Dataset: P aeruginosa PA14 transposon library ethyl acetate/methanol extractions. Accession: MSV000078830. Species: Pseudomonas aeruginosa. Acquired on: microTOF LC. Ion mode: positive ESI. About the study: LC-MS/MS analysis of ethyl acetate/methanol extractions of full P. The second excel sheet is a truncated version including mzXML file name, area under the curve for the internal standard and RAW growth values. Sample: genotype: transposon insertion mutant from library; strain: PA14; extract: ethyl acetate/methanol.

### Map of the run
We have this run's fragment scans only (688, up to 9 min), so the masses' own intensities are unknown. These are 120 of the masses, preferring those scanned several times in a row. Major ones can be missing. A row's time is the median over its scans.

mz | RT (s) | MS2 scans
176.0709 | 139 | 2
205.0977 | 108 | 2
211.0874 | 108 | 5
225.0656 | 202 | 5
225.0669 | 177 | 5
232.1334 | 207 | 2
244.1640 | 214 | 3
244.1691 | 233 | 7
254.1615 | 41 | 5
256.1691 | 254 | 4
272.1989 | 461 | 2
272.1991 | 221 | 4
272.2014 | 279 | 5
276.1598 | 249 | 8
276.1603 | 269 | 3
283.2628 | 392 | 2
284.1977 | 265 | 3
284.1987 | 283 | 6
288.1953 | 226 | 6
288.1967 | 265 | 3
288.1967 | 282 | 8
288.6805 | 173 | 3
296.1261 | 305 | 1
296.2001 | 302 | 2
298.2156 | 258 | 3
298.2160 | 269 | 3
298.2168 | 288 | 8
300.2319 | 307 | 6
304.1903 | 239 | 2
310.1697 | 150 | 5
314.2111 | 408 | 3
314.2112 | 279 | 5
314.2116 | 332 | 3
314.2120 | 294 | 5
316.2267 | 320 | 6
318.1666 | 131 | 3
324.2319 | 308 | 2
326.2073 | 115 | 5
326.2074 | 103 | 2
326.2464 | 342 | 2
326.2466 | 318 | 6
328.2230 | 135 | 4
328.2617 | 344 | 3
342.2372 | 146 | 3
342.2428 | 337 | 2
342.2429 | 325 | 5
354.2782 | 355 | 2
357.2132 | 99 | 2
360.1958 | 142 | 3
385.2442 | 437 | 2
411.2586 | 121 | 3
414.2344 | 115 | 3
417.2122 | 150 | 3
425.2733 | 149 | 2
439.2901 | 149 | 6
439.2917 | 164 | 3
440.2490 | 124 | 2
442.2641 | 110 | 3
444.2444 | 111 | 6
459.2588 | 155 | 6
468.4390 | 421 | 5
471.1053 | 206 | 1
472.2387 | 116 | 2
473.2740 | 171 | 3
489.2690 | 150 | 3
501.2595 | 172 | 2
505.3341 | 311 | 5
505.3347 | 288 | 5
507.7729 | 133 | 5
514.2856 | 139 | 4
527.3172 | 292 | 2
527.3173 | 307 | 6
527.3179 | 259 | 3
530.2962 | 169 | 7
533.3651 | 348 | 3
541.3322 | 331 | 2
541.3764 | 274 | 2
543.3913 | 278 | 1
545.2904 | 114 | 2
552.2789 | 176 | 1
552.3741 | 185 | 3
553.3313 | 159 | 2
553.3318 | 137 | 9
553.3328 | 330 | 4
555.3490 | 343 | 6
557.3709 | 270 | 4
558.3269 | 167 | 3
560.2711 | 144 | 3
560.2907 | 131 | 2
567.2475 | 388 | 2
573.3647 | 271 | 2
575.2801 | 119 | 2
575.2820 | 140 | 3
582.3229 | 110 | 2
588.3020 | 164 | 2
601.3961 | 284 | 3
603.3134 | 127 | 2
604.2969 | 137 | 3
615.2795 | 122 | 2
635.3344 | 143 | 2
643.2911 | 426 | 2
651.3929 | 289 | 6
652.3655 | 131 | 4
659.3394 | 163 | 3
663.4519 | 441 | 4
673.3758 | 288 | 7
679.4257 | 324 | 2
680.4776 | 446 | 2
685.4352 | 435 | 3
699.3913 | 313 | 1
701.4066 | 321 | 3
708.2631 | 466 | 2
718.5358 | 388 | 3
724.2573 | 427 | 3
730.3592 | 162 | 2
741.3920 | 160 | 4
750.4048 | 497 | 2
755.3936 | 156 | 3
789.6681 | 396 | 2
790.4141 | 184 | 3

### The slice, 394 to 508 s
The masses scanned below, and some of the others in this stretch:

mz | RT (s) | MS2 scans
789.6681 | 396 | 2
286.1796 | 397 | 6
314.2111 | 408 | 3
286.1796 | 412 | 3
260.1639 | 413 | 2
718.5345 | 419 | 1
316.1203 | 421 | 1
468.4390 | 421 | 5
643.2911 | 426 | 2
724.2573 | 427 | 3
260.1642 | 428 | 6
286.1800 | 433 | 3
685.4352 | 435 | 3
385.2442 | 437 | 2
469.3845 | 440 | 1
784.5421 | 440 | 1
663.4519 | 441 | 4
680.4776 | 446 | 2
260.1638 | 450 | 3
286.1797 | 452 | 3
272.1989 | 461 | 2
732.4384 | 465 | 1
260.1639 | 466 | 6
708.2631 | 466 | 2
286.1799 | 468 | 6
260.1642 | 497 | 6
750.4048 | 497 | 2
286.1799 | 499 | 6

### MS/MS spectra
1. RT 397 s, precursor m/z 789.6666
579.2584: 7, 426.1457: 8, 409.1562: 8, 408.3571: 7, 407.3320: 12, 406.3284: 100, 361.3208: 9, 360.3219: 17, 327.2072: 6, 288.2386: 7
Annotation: Tentative composition C46H90N2NaO6+. A better scan would help confirm this. (p = 0.62)

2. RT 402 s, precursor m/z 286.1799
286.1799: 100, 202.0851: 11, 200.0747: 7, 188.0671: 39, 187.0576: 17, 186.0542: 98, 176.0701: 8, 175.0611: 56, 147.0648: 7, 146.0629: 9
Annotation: Reads as calcium adduct ion (CaC15H29NNa+). (p = 0.79)

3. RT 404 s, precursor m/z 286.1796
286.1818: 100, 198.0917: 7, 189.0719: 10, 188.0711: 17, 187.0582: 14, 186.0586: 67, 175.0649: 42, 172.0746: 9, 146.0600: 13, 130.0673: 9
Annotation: Ion C18H24NO2+, likely [M+H]+ of C18H23NO2; structure open.

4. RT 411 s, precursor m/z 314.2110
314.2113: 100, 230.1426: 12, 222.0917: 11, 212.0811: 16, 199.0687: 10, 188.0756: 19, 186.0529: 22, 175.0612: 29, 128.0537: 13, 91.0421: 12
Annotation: Tentative composition C20H28NO2+.

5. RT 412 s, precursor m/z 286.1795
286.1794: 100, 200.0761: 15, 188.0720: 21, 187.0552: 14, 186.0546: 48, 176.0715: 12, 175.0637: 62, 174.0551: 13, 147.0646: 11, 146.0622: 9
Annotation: Reads as calcium adduct ion (CaC15H29NNa+). (p = 0.79)

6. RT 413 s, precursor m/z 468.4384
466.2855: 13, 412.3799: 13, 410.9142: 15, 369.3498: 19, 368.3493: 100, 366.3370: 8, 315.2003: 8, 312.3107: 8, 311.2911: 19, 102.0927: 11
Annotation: [M+H]+ of C29H57NO3; a weak lead is CCCCCCCCCCCCCCCCCC(=O)OCCN1C(C)(C)CC(O)CC1(C)C or something close to it. (p = 0.66). Likely class: Fatty Acyls. A better scan would help confirm this.
Fragment ions: 102.0927: C5H12NO+ | 311.2911: C20H39O2+ (C9H19NO lost) | 366.3370: C23H44NO2+ (C6H14O lost) | 368.3493: C23H46NO2+ (C6H12O lost) | 412.3799: C25H50NO3+ (C4H8 lost)

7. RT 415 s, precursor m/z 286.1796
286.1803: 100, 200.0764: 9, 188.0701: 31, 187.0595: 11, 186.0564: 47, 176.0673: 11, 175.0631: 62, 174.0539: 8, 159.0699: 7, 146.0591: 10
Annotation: Reads as calcium adduct ion (CaC15H29NNa+). (p = 0.79)

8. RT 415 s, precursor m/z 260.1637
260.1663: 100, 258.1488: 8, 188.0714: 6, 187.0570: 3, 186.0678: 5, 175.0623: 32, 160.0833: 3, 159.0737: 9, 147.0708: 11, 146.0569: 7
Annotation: [M+H]+ of C16H21NO2; best candidate, uncertain: 2-heptyl-3-hydroxy-4(1H)-Quinolone, CCCCCCCc1nc2ccccc2c(O)c1O. (p = 0.52). Likely class: Quinolines and derivatives.
Candidates for C16H21NO2 [M+H]+, with the chance of each: 52% 2-heptyl-3-hydroxy-4(1H)-Quinolone, CCCCCCCc1nc2ccccc2c(O)c1O | 48% something else
Fragment ions: 188.0714: C11H10NO2+ (C5H12 lost) | 260.1663: C16H22NO2+ (precursor)

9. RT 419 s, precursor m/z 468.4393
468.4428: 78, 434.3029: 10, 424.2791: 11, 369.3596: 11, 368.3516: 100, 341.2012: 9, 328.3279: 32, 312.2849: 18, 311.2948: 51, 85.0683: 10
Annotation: [M+H]+ of C29H57NO3; probably CCCCCCCCCCCCCCCCCC(=O)OCCN1C(C)(C)CC(O)CC1(C)C or a near isomer. (p = 0.73). Likely class: Fatty Acyls.
Fragment ions: 311.2948: C20H39O2+ (C9H19NO lost) | 368.3516: C23H46NO2+ (C6H12O lost) | 468.4428: C29H58NO3+ (precursor)

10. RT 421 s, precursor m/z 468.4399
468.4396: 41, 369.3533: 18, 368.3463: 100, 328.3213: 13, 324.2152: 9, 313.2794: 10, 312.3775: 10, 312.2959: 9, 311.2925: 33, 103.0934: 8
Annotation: Tentative composition C29H58NO3+. A better scan would help confirm this. (p = 0.74).
Fragment ions: 311.2925: C20H39O2+ (C9H19NO lost) | 328.3213: C20H42NO2+ (C9H16O lost) | 369.3533: C27H45+ | 468.4396: C29H58NO3+ (precursor)

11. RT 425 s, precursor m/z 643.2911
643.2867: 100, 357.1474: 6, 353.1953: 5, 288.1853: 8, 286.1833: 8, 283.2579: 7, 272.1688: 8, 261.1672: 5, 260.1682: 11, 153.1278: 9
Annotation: Tentative composition C33H50NaO7P2+. Another ion of the same compound would help confirm this. (p = 0.64).
Fragment ions: 153.1278: C10H17O+ | 643.2867: C33H50NaO7P2+ (precursor)

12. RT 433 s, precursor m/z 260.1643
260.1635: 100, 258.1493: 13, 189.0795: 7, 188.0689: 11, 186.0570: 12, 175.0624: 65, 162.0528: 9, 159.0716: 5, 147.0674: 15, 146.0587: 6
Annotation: Ion C16H22NO2+, likely [M+H]+ of C16H21NO2; structure open. (p = 0.74).
Candidates for C16H21NO2 [M+H]+, with the chance of each: 24% 2-heptyl-3-hydroxy-4(1H)-Quinolone, CCCCCCCc1nc2ccccc2c(O)c1O | 76% something else
Fragment ions: 146.0587: C9H8NO+ (C7H14O lost) | 188.0689: C11H10NO2+ (C5H12 lost) | 260.1635: C16H22NO2+ (precursor)

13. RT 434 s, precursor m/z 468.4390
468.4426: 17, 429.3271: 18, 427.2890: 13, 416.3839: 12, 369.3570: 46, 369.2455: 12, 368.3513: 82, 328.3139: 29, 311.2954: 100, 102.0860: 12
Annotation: [M+H]+ of C29H57NO3; a weak lead is CCCCCCCCCCCCCCCCCC(=O)OCCN1C(C)(C)CC(O)CC1(C)C or something close to it. A better scan would help confirm this. (p = 0.70).
Fragment ions: 311.2954: C20H39O2+ (C9H19NO lost) | 368.3513: C23H46NO2+ (C6H12O lost) | 416.3839: C28H50NO+ | 468.4426: C29H58NO3+ (precursor)

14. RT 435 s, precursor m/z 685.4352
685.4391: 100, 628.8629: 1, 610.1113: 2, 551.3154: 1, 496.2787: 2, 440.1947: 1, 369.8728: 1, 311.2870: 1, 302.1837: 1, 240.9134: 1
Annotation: The ion is C42H63NaO4P+. Another ion of the same compound would help confirm this.

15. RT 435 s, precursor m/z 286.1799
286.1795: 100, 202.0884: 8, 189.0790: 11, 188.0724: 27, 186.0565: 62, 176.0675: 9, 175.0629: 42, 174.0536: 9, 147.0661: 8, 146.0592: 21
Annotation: Reads as calcium adduct ion (CaC15H29NNa+). (p = 0.79)

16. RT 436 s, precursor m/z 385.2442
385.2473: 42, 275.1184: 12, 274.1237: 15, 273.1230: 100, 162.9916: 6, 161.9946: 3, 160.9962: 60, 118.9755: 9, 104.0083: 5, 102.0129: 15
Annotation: Ion C19H37N4S2+, likely [M+H]+ of C19H36N4S2; structure open. (p = 0.82).
Candidates for C19H36N4S2 [M+H]+, with the chance of each: 23% 4,6-bis(octylsulfanyl)-1,3,5-triazin-2-amine, CCCCCCCCSc1nc(N)nc(SCCCCCCCC)n1 | 9% 6-(dioctylamino)-1H-1,3,5-triazine-2,4-dithione, CCCCCCCCN(CCCCCCCC)c1nc(=S)[nH]c(=S)[nH]1 | 7% CCCCC(CC)CSc1nc(N)nc(SCC(CC)CCCC)n1 (in silico) | 3% 6-[bis(2-ethylhexyl)amino]-1H-1,3,5-triazine-2,4-dithione, CCCCC(CC)CN(CC(CC)CCCC)c1nc(=S)[nH]c(=S)[nH]1 | 58% something else
Fragment ions: 273.1230: C11H21N4S2+ (C8H16 lost) | 385.2473: C19H37N4S2+ (precursor)

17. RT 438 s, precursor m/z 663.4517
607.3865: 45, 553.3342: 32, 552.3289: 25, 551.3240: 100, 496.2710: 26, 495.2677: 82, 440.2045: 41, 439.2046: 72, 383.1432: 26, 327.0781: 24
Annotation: Likely Tris(2,4-di-tert-butylphenyl)phosphate, CC(C)(C)c1ccc(OP(=O)(Oc2ccc(C(C)(C)C)cc2C(C)(C)C)Oc2ccc(C(C)(C)C)cc2C(C)(C)C)c(C(C)(C)C)c1 (C42H63O4P, [M+H]+). (p = 0.82). Likely class: Organic phosphoric acids and derivatives.
Candidates for C42H63O4P [M+H]+, with the chance of each: 82% Tris(2,4-di-tert-butylphenyl)phosphate, CC(C)(C)c1ccc(OP(=O)(Oc2ccc(C(C)(C)C)cc2C(C)(C)C)Oc2ccc(C(C)(C)C)cc2C(C)(C)C)c(C(C)(C)C)c1 | 18% something else
Fragment ions: 383.1432: C22H24O4P+ | 439.2046: C26H32O4P+ | 495.2677: C30H40O4P+ (C12H24 lost) | 551.3240: C34H48O4P+ (C8H16 lost) | 607.3865: C38H56O4P+ (C4H8 lost)

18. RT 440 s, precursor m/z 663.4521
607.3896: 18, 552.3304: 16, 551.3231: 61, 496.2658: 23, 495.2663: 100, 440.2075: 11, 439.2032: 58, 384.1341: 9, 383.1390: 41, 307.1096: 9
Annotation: Likely Tris(2,4-di-tert-butylphenyl)phosphate, CC(C)(C)c1ccc(OP(=O)(Oc2ccc(C(C)(C)C)cc2C(C)(C)C)Oc2ccc(C(C)(C)C)cc2C(C)(C)C)c(C(C)(C)C)c1 (C42H63O4P, [M+H]+). (p = 0.83). Likely class: Organic phosphoric acids and derivatives.
Candidates for C42H63O4P [M+H]+, with the chance of each: 83% Tris(2,4-di-tert-butylphenyl)phosphate, CC(C)(C)c1ccc(OP(=O)(Oc2ccc(C(C)(C)C)cc2C(C)(C)C)Oc2ccc(C(C)(C)C)cc2C(C)(C)C)c(C(C)(C)C)c1 | 17% something else
Fragment ions: 383.1390: C22H24O4P+ | 439.2032: C26H32O4P+ | 495.2663: C30H40O4P+ (C12H24 lost) | 551.3231: C34H48O4P+ (C8H16 lost) | 607.3896: C38H56O4P+ (C4H8 lost)

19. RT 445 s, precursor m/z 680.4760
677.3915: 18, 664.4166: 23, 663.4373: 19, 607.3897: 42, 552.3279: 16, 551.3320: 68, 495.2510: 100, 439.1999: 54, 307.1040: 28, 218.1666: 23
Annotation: Tentative composition C42H67NO4P+. A better scan would help confirm this. (p = 0.70).
Fragment ions: 439.1999: C26H32O4P+ | 551.3320: C34H48O4P+ (C8H19N lost) | 552.3279: C33H47NO4P+ (C9H20 lost) | 607.3897: C38H56O4P+ (C4H11N lost)

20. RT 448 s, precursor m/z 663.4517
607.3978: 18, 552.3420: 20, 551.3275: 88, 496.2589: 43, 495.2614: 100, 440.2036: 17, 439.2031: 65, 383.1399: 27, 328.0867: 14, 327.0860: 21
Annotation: Tentative composition C42H64O4P+. A better scan would help confirm this. (p = 0.83).
Candidates for C42H63O4P [M+H]+, with the chance of each: 31% Tris(2,4-di-tert-butylphenyl)phosphate, CC(C)(C)c1ccc(OP(=O)(Oc2ccc(C(C)(C)C)cc2C(C)(C)C)Oc2ccc(C(C)(C)C)cc2C(C)(C)C)c(C(C)(C)C)c1 | 3% tris(2,6-ditert-butylphenyl) phosphate, CC(C)(C)c1cccc(C(C)(C)C)c1OP(=O)(Oc1c(C(C)(C)C)cccc1C(C)(C)C)Oc1c(C(C)(C)C)cccc1C(C)(C)C | 3% tris(2,5-ditert-butylphenyl) phosphate, CC(C)(C)c1ccc(C(C)(C)C)c(OP(=O)(Oc2cc(C(C)(C)C)ccc2C(C)(C)C)Oc2cc(C(C)(C)C)ccc2C(C)(C)C)c1 | 63% something else
Fragment ions: 383.1399: C22H24O4P+ | 439.2031: C26H32O4P+ | 495.2614: C30H40O4P+ (C12H24 lost) | 551.3275: C34H48O4P+ (C8H16 lost) | 607.3978: C38H56O4P+ (C4H8 lost)

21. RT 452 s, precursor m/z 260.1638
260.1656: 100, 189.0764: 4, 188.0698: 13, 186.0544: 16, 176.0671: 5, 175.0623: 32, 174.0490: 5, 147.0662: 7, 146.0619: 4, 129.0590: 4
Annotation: Ion C16H22NO2+, likely [M+H]+ of C16H21NO2; structure open. (p = 0.76).
Candidates for C16H21NO2 [M+H]+, with the chance of each: 38% 2-heptyl-3-hydroxy-4(1H)-Quinolone, CCCCCCCc1nc2ccccc2c(O)c1O | 62% something else
Fragment ions: 146.0619: C9H8NO+ (C7H14O lost) | 188.0698: C11H10NO2+ (C5H12 lost) | 260.1656: C16H22NO2+ (precursor)

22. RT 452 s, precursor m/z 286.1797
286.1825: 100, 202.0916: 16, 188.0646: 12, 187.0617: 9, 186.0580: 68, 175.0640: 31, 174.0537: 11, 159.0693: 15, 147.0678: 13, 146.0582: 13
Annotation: The ion is C18H24NO2+. A better scan would help confirm this.

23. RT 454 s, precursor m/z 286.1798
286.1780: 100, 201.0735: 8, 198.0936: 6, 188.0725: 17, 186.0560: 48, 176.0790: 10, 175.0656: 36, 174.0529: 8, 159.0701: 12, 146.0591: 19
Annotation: Tentative composition C18H24NO2+. A better scan would help confirm this. (p = 0.59).
Fragment ions: 146.0591: C9H8NO+ (C9H16O lost) | 174.0529: C10H8NO2+ (C8H16 lost) | 186.0560: C11H8NO2+ (C7H16 lost) | 188.0725: C11H10NO2+ (C7H14 lost) | 198.0936: C13H12NO+ (C5H12O lost) | 286.1780: C18H24NO2+ (precursor)

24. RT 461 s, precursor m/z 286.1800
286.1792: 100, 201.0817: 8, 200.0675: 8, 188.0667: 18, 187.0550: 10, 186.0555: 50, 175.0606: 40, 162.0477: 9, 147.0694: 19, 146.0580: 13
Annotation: Reads as calcium adduct ion (CaC15H29NNa+). (p = 0.79)

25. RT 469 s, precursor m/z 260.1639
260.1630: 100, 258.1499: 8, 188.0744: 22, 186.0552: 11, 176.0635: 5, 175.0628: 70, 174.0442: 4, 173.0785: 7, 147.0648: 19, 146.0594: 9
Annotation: Ion C16H22NO2+, likely [M+H]+ of C16H21NO2; structure open. (p = 0.77).
Candidates for C16H21NO2 [M+H]+, with the chance of each: 38% 2-heptyl-3-hydroxy-4(1H)-Quinolone, CCCCCCCc1nc2ccccc2c(O)c1O | 62% something else
Fragment ions: 146.0594: C9H8NO+ (C7H14O lost) | 260.1630: C16H22NO2+ (precursor)

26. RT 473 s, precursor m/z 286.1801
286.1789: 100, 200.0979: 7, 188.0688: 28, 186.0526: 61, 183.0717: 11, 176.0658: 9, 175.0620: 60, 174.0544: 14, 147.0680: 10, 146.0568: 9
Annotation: Ion C18H24NO2+, likely [M+H]+ of C18H23NO2; structure open. (p = 0.93). Likely class: Quinolines and derivatives.
Fragment ions: 174.0544: C10H8NO2+ (C8H16 lost) | 188.0688: C11H10NO2+ (C7H14 lost) | 286.1789: C18H24NO2+ (precursor)

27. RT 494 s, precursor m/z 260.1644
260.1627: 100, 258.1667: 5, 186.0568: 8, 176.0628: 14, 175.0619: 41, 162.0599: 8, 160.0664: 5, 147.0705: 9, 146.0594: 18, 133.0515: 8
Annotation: [M+H]+ of C16H21NO2; a weak lead is 2-heptyl-3-hydroxy-4(1H)-Quinolone, CCCCCCCc1nc2ccccc2c(O)c1O or something close to it.

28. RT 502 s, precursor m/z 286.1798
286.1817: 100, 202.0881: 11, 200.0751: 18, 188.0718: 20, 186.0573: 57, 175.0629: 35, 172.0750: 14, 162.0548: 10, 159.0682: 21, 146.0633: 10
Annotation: Ion C18H24NO2+, likely [M+H]+ of C18H23NO2; structure open. (p = 0.80). Likely class: Quinolines and derivatives.
Candidates for C18H23NO2 [M+H]+, with the chance of each: 19% 1-hydroxy-2-(non-1-en-1-yl)quinolin-4-one, CCCCCCCC=Cc1cc(=O)c2ccccc2n1O | 5% 1-hydroxy-2-[(E)-non-2-enyl]quinolin-4-one, CCCCCCC=CCc1cc(=O)c2ccccc2n1O | 76% something else
Fragment ions: 162.0548: C9H8NO2+ (C9H16 lost) | 172.0750: C11H10NO+ (C7H14O lost) | 188.0718: C11H10NO2+ (C7H14 lost) | 202.0881: C12H12NO2+ (C6H12 lost) | 286.1817: C18H24NO2+ (precursor)

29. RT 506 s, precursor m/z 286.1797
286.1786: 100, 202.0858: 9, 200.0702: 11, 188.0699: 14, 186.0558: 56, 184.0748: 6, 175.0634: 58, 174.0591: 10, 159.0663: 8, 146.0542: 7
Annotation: Reads as calcium adduct ion (CaC15H29NNa+). (p = 0.79)

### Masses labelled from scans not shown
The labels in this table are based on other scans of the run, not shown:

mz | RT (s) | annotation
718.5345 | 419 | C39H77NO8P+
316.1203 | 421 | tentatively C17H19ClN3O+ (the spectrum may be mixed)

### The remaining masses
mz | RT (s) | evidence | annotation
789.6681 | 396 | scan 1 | tentatively C46H90N2NaO6+
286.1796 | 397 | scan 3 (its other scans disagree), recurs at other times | probably C18H23NO2 [M+H]+ (perhaps background, or a peak's tail)
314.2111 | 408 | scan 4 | tentatively C20H28NO2+
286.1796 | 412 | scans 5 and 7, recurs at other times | probably a calcium adduct ion (perhaps background, or a peak's tail)
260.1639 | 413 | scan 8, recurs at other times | tentatively 2-heptyl-3-hydroxy-4(1H)-Quinolone, C16H21NO2 [M+H]+ (perhaps background, or a peak's tail)
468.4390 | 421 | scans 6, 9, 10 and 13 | likely CCCCCCCCCCCCCCCCCC(=O)OCCN1C(C)(C)CC(O)CC1(C)C or an isomer, C29H57NO3 [M+H]+, usually a lab contaminant
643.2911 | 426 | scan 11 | tentatively C33H50NaO7P2+
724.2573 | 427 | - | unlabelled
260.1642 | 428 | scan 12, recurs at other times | probably C16H21NO2 [M+H]+ (perhaps background, or a peak's tail)
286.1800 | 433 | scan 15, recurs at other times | probably a calcium adduct ion (perhaps background, or a peak's tail)
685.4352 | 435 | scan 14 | probably C42H63NaO4P+
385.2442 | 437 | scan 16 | probably C19H36N4S2 [M+H]+
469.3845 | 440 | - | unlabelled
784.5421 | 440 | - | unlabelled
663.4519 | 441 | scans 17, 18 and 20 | likely Tris(2,4-di-tert-butylphenyl)phosphate, C42H63O4P [M+H]+, usually a lab contaminant
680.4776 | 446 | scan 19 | tentatively C42H67NO4P+
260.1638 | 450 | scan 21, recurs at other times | probably C16H21NO2 [M+H]+ (perhaps background, or a peak's tail)
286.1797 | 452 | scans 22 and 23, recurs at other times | probably C18H24NO2+ (perhaps background, or a peak's tail)
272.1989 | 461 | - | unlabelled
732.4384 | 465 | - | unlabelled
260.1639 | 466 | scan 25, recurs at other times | probably C16H21NO2 [M+H]+ (perhaps background, or a peak's tail)
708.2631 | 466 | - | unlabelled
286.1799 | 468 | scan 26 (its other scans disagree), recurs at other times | probably C18H23NO2 [M+H]+ (perhaps background, or a peak's tail)
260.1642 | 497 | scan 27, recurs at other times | tentatively 2-heptyl-3-hydroxy-4(1H)-Quinolone or an isomer, C16H21NO2 [M+H]+ (perhaps background, or a peak's tail)
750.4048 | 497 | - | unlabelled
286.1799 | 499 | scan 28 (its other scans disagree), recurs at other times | probably C18H23NO2 [M+H]+ (perhaps background, or a peak's tail)